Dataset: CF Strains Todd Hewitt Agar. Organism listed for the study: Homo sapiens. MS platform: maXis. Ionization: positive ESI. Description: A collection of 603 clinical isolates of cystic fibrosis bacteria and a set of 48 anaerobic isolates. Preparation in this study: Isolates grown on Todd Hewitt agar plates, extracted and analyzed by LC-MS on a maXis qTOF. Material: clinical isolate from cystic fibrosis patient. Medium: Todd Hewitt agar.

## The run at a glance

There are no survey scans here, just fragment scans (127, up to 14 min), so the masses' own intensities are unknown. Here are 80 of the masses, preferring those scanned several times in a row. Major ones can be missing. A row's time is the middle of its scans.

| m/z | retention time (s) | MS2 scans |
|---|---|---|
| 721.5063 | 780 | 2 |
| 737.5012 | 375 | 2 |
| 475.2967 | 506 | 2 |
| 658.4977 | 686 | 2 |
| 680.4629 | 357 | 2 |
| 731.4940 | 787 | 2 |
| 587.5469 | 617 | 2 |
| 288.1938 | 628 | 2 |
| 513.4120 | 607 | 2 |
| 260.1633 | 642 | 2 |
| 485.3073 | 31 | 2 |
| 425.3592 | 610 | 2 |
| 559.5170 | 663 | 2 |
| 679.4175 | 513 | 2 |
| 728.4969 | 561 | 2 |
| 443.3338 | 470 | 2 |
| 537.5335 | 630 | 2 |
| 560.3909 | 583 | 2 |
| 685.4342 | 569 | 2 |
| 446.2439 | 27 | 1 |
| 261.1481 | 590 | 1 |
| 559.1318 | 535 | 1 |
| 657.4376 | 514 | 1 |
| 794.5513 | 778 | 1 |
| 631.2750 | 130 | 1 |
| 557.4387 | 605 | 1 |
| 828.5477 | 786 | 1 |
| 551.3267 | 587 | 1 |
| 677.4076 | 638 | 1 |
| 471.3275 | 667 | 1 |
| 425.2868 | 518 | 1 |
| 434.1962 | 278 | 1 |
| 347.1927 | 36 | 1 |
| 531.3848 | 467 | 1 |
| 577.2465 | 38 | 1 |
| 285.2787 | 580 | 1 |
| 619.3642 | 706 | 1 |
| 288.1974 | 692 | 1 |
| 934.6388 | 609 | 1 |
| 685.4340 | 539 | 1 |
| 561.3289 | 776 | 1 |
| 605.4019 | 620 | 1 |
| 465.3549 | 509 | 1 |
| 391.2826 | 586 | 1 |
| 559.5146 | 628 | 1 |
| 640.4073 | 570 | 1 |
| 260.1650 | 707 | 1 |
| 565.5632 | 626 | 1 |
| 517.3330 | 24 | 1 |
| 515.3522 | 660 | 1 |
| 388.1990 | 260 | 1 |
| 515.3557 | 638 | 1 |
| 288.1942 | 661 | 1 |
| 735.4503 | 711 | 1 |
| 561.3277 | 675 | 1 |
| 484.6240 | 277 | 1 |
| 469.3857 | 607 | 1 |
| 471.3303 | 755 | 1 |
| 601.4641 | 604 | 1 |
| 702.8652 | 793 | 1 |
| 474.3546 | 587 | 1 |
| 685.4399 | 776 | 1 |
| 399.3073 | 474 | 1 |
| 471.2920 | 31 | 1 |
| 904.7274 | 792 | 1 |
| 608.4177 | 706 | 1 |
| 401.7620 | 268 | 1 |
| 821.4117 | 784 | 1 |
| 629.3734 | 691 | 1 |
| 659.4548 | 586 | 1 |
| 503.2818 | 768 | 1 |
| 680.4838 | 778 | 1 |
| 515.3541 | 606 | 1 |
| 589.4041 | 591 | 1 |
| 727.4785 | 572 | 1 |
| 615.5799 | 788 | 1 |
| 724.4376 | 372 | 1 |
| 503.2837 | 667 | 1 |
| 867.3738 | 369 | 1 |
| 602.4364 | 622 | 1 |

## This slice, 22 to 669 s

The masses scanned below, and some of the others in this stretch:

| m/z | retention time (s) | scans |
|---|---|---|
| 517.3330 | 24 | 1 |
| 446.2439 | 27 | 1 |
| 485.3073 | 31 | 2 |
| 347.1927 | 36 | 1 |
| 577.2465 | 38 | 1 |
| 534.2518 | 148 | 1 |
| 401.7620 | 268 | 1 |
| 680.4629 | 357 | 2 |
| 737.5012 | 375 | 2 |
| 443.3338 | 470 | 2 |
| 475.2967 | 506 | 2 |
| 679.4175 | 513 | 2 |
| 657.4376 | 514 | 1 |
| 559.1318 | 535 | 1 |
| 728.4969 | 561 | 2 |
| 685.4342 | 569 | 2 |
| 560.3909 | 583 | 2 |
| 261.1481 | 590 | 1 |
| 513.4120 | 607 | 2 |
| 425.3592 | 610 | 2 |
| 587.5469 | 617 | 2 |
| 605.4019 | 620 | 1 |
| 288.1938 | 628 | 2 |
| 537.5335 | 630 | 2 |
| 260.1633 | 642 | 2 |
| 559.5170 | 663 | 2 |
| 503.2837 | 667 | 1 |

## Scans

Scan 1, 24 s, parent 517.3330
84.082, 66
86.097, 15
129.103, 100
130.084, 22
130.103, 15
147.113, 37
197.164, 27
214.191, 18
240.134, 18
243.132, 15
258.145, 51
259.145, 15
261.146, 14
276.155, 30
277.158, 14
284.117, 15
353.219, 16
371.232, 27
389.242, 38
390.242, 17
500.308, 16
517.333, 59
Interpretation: Low-mass fragments fit 129.103 C6H13N2O+, 86.097 C5H12N+, 84.082 C5H10N+. Commonly read as 84.082 (lysine or pipecolate immonium), though other structures fit. Candidate ion formulas, none certain: C23H45N6O7+ 0.15. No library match.

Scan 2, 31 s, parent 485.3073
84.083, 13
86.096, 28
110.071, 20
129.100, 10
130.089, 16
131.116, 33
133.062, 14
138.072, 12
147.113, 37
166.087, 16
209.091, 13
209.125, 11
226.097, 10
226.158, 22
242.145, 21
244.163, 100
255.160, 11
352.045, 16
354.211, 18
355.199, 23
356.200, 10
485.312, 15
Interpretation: Low-mass fragments fit 86.096 C5H12N+. Commonly read as 86.096 (leucine or isoleucine immonium), though other structures fit. Formula: undetermined. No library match.

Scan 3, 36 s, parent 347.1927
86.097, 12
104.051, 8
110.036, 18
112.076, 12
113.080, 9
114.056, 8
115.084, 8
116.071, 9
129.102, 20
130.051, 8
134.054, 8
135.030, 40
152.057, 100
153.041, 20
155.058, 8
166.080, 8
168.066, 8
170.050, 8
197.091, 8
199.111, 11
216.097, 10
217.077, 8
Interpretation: Ion formula probably C14H27N4O6+. The call may need more than this one scan.
Peaks: 216.097 C8H14N3O4+ (loss of C6H13NO2) | 197.091 C9H13N2O3+ (loss of C5H14N2O3) | 168.066 C8H10NO3+ (loss of C6H17N3O3) | 135.030 C5H3N4O+ | 129.102 C6H13N2O+ | 116.071 C5H10NO2+ | 112.076 C6H10NO+ | 86.097 C5H12N+

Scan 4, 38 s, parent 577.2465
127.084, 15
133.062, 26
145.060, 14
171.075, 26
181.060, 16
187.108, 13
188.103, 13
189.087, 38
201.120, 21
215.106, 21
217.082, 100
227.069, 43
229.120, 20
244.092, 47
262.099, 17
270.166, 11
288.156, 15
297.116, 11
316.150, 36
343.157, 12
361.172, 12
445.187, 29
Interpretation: Likely formula C22H36N6O12 ([M+H]+, ion C22H37N6O12+). This scan alone may not settle the call.
Peaks: 445.187 C13H29N6O11+ (loss of C9H8O) | 316.150 C13H22N3O6+ | 270.166 C9H24N3O6+ | 244.092 C9H14N3O5+ | 227.069 C14H11O3+ | 215.106 C14H15O2+ | 188.103 C7H14N3O3+ | 187.108 C8H15N2O3+ | 181.060 C8H9N2O3+ | 171.075 C7H11N2O3+ | 145.060 C5H9N2O3+

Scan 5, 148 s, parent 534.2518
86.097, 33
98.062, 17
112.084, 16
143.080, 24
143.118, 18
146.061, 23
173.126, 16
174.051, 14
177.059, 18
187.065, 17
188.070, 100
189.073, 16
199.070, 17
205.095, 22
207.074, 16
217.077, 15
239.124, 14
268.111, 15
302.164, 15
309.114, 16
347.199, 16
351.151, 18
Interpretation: Low-mass fragments fit 143.118 C7H15N2O+, 86.097 C5H12N+. Commonly read as 86.097 (leucine or isoleucine immonium), though other structures fit. Formula: undetermined. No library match.

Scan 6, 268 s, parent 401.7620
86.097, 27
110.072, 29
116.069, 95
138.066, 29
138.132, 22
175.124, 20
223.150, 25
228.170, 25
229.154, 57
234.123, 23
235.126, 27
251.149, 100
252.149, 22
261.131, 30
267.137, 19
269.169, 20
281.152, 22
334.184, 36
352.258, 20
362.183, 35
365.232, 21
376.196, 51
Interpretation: Low-mass fragments fit 116.069 C5H10NO2+, 86.097 C5H12N+. Commonly read as 86.097 (leucine or isoleucine immonium), though other structures fit. Formula: undetermined. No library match.

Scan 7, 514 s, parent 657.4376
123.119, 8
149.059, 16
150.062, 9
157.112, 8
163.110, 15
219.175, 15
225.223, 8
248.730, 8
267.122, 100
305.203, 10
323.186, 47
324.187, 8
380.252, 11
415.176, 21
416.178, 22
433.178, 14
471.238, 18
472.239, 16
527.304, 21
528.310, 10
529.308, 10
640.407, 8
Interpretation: Ion formula probably C39H61O8+. This scan alone may not settle the call.
Peaks: 471.238 C27H35O7+ (loss of C12H26O) | 415.176 C23H27O7+ | 323.186 C18H27O5+ | 267.122 C14H19O5+ | 219.175 C15H23O+ | 163.110 C11H15O+ | 149.059 C9H9O2+
Ranked candidates for C39H60O8 [M+H]+: CC(C)(C)c1cc(CCC(=O)OCC(CO)(CO)COC(=O)CCc2cc(C(C)(C)C)c(O)c(C(C)(C)C)c2)cc(C(C)(C)C)c1O 0.25 | CC(C)(C)c1cc(CCC(=O)OCC(C)(COC(=O)CCc2cc(C(C)(C)C)c(O)c(C(C)(C)C)c2)C(O)O)cc(C(C)(C)C)c1O 0.07 | CC(C)(C)c1cc(CCC(=O)OCOCCCOCOC(=O)CCc2cc(C(C)(C)C)c(O)c(C(C)(C)C)c2)cc(C(C)(C)C)c1O 0.03 | none of these 0.65

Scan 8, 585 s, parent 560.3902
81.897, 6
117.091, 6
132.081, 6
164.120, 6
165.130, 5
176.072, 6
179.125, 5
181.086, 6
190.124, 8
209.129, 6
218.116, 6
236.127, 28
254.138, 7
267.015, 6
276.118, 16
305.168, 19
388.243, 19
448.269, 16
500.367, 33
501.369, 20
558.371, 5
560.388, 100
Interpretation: Ion formula probably C31H55NNaO6+. This scan alone may not settle the call.

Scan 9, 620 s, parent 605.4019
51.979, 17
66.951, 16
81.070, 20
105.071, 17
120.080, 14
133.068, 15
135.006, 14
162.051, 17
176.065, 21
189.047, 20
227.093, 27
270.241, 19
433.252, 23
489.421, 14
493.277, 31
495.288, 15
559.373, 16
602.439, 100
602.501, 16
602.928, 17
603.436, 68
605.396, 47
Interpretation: Low-mass fragments fit 120.080 C8H10N+, 81.070 C6H9+. Formula: undetermined. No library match.

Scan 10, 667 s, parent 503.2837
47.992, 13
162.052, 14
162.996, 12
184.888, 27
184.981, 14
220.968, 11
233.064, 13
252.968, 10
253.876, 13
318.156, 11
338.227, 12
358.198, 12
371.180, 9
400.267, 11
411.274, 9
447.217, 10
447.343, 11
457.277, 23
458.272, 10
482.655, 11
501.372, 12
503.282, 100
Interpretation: Neutral losses: CH2O2 to 457.277, C4H8 to 447.217. Formula: undetermined. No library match.

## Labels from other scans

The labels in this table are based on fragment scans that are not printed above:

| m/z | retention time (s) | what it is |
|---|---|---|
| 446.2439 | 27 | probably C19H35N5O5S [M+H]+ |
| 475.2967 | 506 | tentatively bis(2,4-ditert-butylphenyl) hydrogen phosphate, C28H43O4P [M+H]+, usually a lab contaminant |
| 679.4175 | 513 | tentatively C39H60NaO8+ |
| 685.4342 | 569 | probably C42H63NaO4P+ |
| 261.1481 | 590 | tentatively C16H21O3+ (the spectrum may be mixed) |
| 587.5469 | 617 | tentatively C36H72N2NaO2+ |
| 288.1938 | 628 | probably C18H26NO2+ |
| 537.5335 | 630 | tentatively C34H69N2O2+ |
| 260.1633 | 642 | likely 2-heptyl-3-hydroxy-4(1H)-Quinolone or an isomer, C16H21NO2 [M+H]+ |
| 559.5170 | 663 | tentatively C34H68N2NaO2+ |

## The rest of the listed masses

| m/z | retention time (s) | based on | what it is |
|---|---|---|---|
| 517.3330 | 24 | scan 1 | unassigned |
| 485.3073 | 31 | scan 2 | unassigned |
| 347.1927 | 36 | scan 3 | tentatively C14H27N4O6+ |
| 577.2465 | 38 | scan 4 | probably C22H36N6O12 [M+H]+ |
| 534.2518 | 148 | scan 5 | unassigned |
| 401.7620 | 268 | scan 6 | unassigned |
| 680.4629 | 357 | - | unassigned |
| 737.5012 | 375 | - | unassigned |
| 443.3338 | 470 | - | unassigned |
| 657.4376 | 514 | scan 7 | tentatively C39H61O8+ |
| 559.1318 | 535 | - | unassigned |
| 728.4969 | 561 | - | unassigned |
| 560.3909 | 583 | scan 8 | tentatively C31H55NNaO6+ |
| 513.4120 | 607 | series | likely an ethoxylated polymer, one of a series with steps of C2H4O |
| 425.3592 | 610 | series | likely an ethoxylated polymer, one of a series with steps of C2H4O |
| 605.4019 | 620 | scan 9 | unassigned |
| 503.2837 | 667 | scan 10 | unassigned |